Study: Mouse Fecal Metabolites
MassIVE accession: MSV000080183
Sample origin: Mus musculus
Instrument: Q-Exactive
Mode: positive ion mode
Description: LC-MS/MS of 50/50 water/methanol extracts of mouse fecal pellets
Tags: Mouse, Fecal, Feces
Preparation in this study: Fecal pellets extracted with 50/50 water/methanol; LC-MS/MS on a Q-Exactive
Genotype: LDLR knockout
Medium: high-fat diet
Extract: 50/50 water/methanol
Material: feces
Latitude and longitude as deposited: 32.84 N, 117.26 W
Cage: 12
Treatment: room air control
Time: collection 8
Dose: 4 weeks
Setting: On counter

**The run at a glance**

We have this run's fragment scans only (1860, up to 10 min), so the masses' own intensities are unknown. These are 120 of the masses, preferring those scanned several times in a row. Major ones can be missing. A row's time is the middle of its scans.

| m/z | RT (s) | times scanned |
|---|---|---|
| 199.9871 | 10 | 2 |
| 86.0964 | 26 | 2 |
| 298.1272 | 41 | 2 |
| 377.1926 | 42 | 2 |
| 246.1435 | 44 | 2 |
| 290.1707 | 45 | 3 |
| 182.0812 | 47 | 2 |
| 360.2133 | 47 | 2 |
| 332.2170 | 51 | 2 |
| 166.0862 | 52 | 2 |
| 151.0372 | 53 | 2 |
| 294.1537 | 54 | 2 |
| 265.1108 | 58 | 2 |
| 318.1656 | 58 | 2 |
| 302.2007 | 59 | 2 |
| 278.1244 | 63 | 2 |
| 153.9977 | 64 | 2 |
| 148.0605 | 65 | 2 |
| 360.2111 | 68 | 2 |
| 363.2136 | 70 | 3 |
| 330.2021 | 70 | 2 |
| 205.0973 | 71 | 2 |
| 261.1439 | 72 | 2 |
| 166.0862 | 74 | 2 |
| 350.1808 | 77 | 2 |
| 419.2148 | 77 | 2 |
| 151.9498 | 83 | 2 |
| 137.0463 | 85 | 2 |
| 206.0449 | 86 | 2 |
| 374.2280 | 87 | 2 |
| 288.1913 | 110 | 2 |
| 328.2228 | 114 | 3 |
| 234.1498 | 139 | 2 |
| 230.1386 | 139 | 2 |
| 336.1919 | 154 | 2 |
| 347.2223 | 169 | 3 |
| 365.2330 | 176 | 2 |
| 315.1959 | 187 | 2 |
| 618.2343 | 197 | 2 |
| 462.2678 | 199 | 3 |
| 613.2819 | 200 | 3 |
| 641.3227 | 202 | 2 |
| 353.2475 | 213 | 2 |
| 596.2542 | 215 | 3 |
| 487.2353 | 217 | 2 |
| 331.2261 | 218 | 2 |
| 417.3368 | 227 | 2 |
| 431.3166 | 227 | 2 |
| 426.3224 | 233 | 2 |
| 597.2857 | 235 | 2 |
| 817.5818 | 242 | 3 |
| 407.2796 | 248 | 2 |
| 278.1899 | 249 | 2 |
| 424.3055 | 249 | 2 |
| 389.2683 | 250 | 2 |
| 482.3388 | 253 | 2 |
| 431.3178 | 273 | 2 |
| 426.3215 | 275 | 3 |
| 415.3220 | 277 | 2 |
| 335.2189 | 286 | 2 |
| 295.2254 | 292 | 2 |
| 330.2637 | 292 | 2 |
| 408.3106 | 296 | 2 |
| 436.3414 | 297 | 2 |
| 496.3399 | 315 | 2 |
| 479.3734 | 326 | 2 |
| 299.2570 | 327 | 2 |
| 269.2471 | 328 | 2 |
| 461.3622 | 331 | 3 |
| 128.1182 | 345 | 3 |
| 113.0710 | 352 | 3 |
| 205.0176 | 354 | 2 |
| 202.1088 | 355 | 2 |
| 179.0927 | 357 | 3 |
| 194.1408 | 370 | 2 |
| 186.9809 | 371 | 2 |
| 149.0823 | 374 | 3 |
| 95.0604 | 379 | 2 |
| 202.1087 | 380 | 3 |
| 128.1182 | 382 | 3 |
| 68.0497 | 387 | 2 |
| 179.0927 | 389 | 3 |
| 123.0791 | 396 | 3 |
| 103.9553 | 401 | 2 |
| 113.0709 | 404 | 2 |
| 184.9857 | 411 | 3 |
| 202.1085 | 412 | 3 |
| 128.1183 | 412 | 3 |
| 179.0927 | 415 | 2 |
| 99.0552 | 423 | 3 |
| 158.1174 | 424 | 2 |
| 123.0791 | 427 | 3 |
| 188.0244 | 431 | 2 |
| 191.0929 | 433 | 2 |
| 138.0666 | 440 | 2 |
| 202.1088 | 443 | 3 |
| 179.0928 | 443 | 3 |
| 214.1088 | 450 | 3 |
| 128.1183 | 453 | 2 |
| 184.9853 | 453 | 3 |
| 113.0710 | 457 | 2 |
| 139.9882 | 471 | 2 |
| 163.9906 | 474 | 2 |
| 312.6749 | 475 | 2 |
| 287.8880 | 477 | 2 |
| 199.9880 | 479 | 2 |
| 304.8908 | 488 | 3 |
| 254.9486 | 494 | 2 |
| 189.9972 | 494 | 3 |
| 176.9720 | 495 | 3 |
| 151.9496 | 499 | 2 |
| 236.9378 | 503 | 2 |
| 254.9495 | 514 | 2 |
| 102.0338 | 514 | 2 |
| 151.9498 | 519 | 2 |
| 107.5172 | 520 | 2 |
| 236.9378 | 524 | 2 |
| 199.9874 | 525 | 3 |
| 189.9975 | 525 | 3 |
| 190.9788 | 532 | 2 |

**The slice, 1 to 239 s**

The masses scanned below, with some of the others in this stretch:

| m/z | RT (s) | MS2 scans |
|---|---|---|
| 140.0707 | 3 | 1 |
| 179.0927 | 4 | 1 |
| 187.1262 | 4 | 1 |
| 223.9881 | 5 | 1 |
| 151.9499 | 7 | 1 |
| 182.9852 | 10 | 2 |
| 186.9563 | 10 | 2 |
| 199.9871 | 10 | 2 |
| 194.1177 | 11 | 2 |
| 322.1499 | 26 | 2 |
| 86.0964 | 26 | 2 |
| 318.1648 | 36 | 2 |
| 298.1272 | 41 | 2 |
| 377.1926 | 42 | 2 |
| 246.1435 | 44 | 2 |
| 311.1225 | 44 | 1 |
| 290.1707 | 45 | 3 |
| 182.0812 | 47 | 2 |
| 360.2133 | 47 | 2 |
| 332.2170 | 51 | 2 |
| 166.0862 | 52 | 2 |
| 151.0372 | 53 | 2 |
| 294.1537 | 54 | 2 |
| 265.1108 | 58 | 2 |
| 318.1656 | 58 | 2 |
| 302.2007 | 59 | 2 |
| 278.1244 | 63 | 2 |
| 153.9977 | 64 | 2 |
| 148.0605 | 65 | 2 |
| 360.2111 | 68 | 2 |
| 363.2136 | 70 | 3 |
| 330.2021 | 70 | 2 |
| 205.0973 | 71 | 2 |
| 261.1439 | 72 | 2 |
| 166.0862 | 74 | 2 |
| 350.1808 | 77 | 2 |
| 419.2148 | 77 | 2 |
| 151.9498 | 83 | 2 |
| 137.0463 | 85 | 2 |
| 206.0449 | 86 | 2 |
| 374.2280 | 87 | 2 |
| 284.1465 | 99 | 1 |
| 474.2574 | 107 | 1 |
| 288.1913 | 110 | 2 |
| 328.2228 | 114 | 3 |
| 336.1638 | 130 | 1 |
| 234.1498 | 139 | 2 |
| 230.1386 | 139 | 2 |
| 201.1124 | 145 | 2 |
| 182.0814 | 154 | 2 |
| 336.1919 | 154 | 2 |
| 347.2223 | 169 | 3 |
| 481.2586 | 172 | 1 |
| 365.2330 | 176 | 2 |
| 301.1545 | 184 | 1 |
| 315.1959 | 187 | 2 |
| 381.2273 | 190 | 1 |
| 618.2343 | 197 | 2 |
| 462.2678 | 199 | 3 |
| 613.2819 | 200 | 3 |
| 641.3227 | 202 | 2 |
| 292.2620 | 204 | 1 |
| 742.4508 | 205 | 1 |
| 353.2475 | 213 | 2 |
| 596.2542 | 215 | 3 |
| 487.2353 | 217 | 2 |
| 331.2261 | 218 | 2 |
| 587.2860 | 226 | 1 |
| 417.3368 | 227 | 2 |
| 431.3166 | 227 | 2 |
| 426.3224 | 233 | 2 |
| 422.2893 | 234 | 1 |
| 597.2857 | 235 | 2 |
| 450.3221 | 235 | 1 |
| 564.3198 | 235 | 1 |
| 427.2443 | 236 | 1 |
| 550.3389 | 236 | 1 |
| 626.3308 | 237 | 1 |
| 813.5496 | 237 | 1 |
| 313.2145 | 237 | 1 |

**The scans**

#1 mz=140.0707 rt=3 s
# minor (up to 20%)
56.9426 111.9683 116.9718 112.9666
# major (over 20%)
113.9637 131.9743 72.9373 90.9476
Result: Likely inorganic or metal-containing ion. Estimated probability 0.80.

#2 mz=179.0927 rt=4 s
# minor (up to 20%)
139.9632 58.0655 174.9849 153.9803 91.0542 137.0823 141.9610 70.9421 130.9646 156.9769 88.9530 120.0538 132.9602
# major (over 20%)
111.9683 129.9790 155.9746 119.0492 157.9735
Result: Ion formula probably C8H11N4O+. This scan alone may not settle the call. Some main peaks are unassigned, so the spectrum may be mixed.

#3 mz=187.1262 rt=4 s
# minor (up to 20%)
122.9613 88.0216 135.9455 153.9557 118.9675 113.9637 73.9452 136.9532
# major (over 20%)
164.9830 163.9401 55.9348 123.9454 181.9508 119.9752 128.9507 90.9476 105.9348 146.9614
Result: Likely inorganic or metal-containing ion. Estimated probability 0.80.

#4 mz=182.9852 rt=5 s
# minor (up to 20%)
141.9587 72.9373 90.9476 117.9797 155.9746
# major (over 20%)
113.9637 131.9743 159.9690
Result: Likely inorganic or metal-containing ion. Estimated probability 0.80.

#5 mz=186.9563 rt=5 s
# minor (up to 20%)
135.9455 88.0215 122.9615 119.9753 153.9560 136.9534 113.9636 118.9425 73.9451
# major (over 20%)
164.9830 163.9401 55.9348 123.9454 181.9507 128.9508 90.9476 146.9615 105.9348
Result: Likely inorganic or metal-containing ion. Estimated probability 0.80.

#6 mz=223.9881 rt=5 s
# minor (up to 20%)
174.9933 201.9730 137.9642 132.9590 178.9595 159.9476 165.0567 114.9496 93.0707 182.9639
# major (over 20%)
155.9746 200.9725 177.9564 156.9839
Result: Likely inorganic or metal-containing ion. Estimated probability 0.80.

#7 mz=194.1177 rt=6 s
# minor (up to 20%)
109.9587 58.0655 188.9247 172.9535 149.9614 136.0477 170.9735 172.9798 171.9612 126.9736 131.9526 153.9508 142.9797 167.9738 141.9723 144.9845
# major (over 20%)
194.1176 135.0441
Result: Precursor loses C3H9N to 135.0441. Peaks explained: 135.0441 C8H7O2+, 58.0655 C3H8N+. Ion formula probably C11H16NO2+. Estimated probability 0.88.
Candidates for C11H16NO2 [M]+, with the chance of each: (4-carboxyphenyl)methyl-trimethylazanium, C[N+](C)(C)Cc1ccc(C(=O)O)cc1: 0.26; (3-carboxyphenyl)methyl-trimethylazanium, C[N+](C)(C)Cc1cccc(C(=O)O)c1: 0.03; something else: 0.71

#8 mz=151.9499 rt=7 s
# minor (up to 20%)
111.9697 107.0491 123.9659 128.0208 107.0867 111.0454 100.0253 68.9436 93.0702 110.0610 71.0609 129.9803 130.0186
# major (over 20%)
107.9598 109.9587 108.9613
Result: Likely inorganic or metal-containing ion. This scan alone may not settle the call. Estimated probability 0.78.

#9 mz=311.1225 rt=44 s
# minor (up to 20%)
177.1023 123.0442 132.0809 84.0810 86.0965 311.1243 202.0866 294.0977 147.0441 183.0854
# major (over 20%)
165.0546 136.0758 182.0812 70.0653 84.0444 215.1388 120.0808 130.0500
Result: Characteristic ions: 136.0758 tyrosine immonium. Formula C14H18N2O6, ion [M+H]+. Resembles Glutamyltyrosine (C(Cc1ccc(O)cc1)(N=C(O)CCC(N)C(=O)O)C(=O)O) but not peak for peak; possibly an isomer. Alternative with the same formula: alpha-Glutamyl-Tyrosine (NC(CCC(=O)O)C(=O)NC(Cc1ccc(O)cc1)C(=O)O). Compound class: Organic acids and derivatives / Carboxylic acids and derivatives.

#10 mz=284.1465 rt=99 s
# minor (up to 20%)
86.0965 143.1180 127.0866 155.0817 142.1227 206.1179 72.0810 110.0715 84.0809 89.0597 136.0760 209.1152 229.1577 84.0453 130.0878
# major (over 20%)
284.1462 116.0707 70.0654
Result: Ion formula C12H23NNaO5+; adduct and structure open. This ion alone may not settle the call. Estimated probability 0.91.

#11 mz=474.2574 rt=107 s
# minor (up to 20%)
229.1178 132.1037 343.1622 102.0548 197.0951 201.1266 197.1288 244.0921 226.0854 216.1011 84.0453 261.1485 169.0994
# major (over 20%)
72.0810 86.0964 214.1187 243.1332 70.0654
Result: Fragment formulas: 86.0964 C5H12N+, 72.0810 C4H10N+. Likely formula C20H35N5O8 ([M+H]+, ion C20H36N5O8+). Estimated probability 0.97.

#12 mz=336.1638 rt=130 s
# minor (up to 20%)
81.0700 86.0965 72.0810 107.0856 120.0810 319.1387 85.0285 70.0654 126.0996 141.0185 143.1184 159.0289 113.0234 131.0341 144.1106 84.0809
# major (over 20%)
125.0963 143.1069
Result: Peaks explained: 143.1069 C8H15O2+, 125.0963 C8H13O+, 81.0700 C6H9+. Likely formula C14H22O8 ([M+NH4]+, ion C14H26NO8+). Estimated probability 0.96.

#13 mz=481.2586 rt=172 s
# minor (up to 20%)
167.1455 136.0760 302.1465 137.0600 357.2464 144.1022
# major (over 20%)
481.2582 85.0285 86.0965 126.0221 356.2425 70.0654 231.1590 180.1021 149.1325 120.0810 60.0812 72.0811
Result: Assigned product ions: 356.2425 C19H34NO5+, 126.0221 C2H8NO3S+, 86.0965 C5H12N+, 85.0285 C4H5O2+. Likely formula C21H40N2O8S ([M+H]+, ion C21H41N2O8S+). Estimated probability 0.91. Likely class: Fatty Acyls.
Candidates for C21H40N2O8S [M+H]+, with the chance of each: C[N+](C)(C)CC(CC(=O)[O-])OC(=O)CCCCCCCCCCC(=O)NCCS(=O)(=O)O (in silico): 0.21; something else: 0.79

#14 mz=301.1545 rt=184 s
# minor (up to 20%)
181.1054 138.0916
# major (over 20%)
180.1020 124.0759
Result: Peaks explained: 180.1020 C10H14NO2+, 138.0916 C8H12NO+, 124.0759 C7H10NO+. Ion formula C17H21N2O3+; adduct and structure open. Estimated probability 0.98.

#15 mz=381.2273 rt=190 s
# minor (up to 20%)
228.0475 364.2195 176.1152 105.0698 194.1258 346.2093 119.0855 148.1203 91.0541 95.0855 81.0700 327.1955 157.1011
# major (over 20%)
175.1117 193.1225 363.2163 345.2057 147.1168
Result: Peaks explained: 363.2163 C21H31O5+, 345.2057 C21H29O4+, 193.1225 C12H17O2+, 175.1117 C12H15O+, 147.1168 C11H15+, 105.0698 C8H9+. Likely formula C21H32O6 ([M+H]+, ion C21H33O6+). Estimated probability 0.75.

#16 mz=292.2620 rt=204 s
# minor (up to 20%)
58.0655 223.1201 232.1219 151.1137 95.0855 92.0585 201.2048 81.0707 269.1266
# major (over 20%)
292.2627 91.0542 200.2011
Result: Assigned product ions: 200.2011 C12H26NO+, 95.0855 C7H11+, 91.0542 C7H7+, 58.0655 C3H8N+. Likely formula C19H34NO ([M]+, ion C19H34NO+). Estimated probability 0.93. Likely class: Benzene and substituted derivatives.
Candidates for C19H34NO [M]+, with the chance of each: C[N+](C)(CCCCCCCCCCO)Cc1ccccc1 (in silico): 0.22; something else: 0.78

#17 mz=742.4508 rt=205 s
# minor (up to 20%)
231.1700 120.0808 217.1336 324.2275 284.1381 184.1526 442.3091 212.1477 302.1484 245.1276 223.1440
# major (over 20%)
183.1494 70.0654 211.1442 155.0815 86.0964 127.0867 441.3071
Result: Peaks explained: 211.1442 C11H19N2O2+, 183.1494 C10H19N2O+, 155.0815 C7H11N2O2+, 70.0654 C4H8N+. Likely formula C38H59N7O8 ([M+H]+, ion C38H60N7O8+). Estimated probability 0.99. Likely class: Polypeptides.
Candidates for C38H59N7O8 [M+H]+, with the chance of each: CCC(C)C(NC(=O)C(NC(=O)C1CCCN1C(=O)C(Cc1ccccc1)NC(=O)C1CCCN1C(=O)CN)C(C)CC)C(=O)NC(C(=O)O)C(C)C: 0.48; CCC(C)C(NC(=O)C1CCCN1C(=O)C(Cc1ccccc1)NC(=O)C1CCCN1C(=O)CN)C(=O)NC(CC(C)C)C(=O)NC(C(=O)O)C(C)C: 0.12; something else: 0.40

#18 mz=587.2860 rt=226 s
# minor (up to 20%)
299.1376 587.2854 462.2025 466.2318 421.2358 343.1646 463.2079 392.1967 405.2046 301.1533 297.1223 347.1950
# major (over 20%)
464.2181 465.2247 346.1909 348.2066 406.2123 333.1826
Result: Assigned product ions: 465.2247 C28H33O6+, 464.2181 C26H30N3O5+, 346.1909 C22H24N3O+. Likely formula C33H38N4O6 ([M+H]+, ion C33H39N4O6+). Estimated probability 0.98. Likely class: Tetrapyrroles and derivatives.
Candidates for C33H38N4O6 [M+H]+, with the chance of each: C=CC1=C(C)C(Cc2[nH]c(C=c3[nH]c(=CC4=NC(=O)C(C)C4=CC)c(C)c3CCC(=O)O)c(CCC(=O)O)c2C)NC1=O: 0.22; something else: 0.78

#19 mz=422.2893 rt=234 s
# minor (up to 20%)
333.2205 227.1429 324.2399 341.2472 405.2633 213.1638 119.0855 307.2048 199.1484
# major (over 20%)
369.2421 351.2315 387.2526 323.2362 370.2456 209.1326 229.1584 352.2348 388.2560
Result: Precursor loses NH3 to 405.2633, H2O + NH3 to 387.2526. Fragment formulas: 387.2526 C24H35O4+, 369.2421 C24H33O3+, 351.2315 C24H31O2+, 323.2362 C23H31O+, 229.1584 C16H21O+, 209.1326 C16H17+. Tentatively 3a-7,12-diketo-cholanic-acid, CC(CCC(=O)O)C1CCC2C3C(=O)CC4CC(O)CCC4(C)C3CC(=O)C12C or a related isomer (C24H36O5, [M+NH4]+). Estimated probability 0.65. Likely class: Steroids and steroid derivatives.
Candidates for C24H36O5 [M+NH4]+, with the chance of each: 3a-7,12-diketo-cholanic-acid, CC(CCC(=O)O)C1CCC2C3C(=O)CC4CC(O)CCC4(C)C3CC(=O)C12C: 0.34; 3alpha-Hydroxy-1,7-dioxo-5beta-cholan-24-oic Acid, CC(CCC(=O)O)C1CCC2C3C(=O)CC4CC(O)CC(=O)C4(C)C3CCC12C: 0.05; CC(CCC(=O)O)C1CCC2C3CC(=O)C4CC(=O)CCC4(C)C3CC(O)C12C: 0.03; something else: 0.58

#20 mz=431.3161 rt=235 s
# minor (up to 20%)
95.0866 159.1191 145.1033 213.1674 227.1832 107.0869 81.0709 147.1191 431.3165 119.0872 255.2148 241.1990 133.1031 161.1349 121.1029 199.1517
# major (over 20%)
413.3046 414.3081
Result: Precursor loses H2O to 413.3046. Ion formula probably C27H43O4+. This scan alone may not settle the call. Some main peaks are unassigned, so the spectrum may be mixed.

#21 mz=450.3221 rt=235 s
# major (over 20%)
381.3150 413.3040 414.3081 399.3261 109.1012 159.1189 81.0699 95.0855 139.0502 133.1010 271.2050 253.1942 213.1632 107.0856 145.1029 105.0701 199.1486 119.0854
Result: Peaks explained: 109.1012 C8H13+, 81.0699 C6H9+. Ion formula probably C26H44NO5+. Some main peaks are unassigned, so the spectrum may be mixed.

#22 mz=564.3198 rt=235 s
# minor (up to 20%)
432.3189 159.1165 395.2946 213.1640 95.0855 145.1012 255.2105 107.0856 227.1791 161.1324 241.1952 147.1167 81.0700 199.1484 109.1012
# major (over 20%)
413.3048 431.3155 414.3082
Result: Peaks explained: 213.1640 C16H21+, 159.1165 C12H15+, 95.0855 C7H11+. Likely formula C27H46O9S ([M+NH4]+, ion C27H50NO9S+).

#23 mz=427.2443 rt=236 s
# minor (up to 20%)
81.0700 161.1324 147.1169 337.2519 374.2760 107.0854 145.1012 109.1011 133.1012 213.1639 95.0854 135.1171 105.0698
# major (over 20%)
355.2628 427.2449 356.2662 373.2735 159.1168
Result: Appears at about the same time as scan 19, and the two masses fit one molecule, C24H36O5, as [M+NH4]+ there and [M+Na]+ here. So this ion is probably C24H36NaO5+.

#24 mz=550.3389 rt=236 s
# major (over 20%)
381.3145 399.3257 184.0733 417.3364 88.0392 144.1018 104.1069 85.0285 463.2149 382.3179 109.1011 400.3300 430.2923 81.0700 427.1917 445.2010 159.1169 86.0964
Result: Small ions: 109.1011 C8H13+, 104.1069 C5H14NO+, 88.0392 C3H6NO2+, 85.0285 C4H5O2+, 81.0700 C6H9+. Possible markers: 104.1069 (choline).

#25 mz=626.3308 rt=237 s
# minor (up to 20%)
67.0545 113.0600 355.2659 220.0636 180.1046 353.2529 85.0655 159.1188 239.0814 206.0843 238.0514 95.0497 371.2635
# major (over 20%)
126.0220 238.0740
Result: Small ions: 85.0655 C5H9O+, 67.0545 C5H7+.

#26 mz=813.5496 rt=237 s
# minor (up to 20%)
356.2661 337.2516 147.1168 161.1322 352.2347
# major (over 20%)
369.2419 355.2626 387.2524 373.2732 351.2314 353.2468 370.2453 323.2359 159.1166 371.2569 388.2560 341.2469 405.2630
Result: Assigned product ions: 387.2524 C24H35O4+, 369.2419 C24H33O3+, 355.2626 C24H35O2+. Ion formula probably C48H77O10+. Estimated probability 0.79. Likely class: Steroids and steroid derivatives.

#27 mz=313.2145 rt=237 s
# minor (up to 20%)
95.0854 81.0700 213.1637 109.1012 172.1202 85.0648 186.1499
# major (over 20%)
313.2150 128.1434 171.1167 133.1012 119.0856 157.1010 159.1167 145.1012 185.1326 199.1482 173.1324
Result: Ion formula probably C21H29O2+. This scan alone may not settle the call. Estimated probability 0.59.

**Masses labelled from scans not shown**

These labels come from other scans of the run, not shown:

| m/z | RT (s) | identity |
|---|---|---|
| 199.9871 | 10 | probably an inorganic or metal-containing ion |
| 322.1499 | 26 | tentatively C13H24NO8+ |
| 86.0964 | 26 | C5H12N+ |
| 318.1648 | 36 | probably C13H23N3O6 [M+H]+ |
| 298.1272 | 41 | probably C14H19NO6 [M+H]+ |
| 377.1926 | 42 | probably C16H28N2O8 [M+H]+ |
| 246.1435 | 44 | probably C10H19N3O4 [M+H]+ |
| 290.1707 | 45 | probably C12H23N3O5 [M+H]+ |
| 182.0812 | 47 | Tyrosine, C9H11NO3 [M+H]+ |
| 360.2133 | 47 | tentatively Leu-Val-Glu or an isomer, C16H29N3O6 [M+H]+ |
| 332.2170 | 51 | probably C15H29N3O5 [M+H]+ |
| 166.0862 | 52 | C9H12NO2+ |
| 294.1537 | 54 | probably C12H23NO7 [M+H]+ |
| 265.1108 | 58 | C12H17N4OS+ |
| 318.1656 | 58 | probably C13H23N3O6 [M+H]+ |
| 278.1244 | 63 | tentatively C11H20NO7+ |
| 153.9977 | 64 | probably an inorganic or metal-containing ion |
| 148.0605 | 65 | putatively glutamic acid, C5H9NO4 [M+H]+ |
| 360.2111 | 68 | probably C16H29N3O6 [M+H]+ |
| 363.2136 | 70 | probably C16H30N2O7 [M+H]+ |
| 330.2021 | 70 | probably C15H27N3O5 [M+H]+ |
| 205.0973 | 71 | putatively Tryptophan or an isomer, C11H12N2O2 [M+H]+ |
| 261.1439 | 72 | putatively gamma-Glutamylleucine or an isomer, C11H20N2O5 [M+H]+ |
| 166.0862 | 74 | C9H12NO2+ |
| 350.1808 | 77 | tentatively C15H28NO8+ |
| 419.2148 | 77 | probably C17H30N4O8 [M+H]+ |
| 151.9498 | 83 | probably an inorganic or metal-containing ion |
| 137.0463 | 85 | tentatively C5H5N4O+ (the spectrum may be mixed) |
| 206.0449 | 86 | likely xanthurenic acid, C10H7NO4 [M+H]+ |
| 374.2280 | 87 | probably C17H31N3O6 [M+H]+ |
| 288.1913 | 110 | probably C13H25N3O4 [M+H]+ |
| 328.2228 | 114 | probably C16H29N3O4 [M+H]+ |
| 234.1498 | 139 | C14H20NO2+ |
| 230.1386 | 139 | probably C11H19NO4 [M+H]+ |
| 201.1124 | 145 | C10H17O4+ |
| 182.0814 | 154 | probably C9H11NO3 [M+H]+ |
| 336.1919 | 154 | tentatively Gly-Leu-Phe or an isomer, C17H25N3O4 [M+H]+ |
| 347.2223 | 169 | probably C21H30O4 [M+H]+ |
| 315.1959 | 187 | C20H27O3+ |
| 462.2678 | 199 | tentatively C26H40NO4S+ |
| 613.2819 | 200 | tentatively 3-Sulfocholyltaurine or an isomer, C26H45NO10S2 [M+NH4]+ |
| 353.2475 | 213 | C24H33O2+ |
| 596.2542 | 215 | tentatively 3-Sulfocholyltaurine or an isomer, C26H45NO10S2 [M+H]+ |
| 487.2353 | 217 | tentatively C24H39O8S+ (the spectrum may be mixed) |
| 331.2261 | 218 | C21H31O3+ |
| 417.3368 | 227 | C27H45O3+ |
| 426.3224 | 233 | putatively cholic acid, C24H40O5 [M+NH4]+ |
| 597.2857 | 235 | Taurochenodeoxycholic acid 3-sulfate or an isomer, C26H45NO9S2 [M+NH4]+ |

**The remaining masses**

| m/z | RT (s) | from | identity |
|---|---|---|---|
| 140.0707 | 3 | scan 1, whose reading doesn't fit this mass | no label |
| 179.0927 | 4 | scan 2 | tentatively C8H11N4O+ (the spectrum may be mixed) |
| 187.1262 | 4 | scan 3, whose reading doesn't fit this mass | no label |
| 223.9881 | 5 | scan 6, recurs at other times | probably an inorganic or metal-containing ion (perhaps background, or a peak's tail) |
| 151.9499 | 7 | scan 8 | probably an inorganic or metal-containing ion |
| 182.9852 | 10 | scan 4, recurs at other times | probably an inorganic or metal-containing ion (perhaps background, or a peak's tail) |
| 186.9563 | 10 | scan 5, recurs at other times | probably an inorganic or metal-containing ion (perhaps background, or a peak's tail) |
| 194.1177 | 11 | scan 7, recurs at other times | tentatively C11H16NO2+ (perhaps background, or a peak's tail) |
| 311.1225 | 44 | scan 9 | tentatively Glutamyltyrosine or an isomer, C14H18N2O6 [M+H]+ |
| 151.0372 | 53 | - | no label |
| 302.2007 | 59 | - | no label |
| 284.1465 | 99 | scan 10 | probably C12H23NNaO5+ |
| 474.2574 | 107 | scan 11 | probably C20H35N5O8 [M+H]+ |
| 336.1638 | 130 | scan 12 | probably C14H22O8 [M+NH4]+ |
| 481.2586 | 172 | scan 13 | probably C21H40N2O8S [M+H]+ |
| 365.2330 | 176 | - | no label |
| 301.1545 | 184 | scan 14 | C17H21N2O3+ |
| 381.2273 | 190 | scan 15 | probably C21H32O6 [M+H]+ |
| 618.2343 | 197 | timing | probably [M+Na]+ of the molecule that gives 613.2819 (tentatively 3-Sulfocholyltaurine or an isomer) |
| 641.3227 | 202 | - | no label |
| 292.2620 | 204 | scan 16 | probably C19H34NO [M]+ |
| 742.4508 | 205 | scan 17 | probably C38H59N7O8 [M+H]+ |
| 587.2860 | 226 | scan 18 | probably C33H38N4O6 [M+H]+ |
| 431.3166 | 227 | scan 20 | tentatively C27H43O4+ (the spectrum may be mixed) |
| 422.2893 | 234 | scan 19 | tentatively 3a-7,12-diketo-cholanic-acid or an isomer, C24H36O5 [M+NH4]+ |
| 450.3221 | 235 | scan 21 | tentatively C26H44NO5+ (the spectrum may be mixed) |
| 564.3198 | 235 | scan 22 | probably C27H46O9S [M+NH4]+ |
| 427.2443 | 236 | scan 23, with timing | probably [M+Na]+ of the molecule that gives 422.2893 (tentatively 3a-7,12-diketo-cholanic-acid or an isomer) |
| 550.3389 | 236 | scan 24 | no label |
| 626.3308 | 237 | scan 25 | no label |
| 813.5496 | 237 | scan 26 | tentatively C48H77O10+ |
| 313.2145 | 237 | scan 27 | tentatively C21H29O2+ |

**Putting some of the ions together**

- At 200 s, 2 masses probably come from one molecule, tentatively 3-Sulfocholyltaurine or an isomer (C26H45NO10S2): 613.2819 [M+NH4]+ and 618.2343 [M+Na]+.
- At 234 s, 2 masses probably come from one molecule, tentatively 3a-7,12-diketo-cholanic-acid or an isomer (C24H36O5): 422.2893 [M+NH4]+ and 427.2443 [M+Na]+.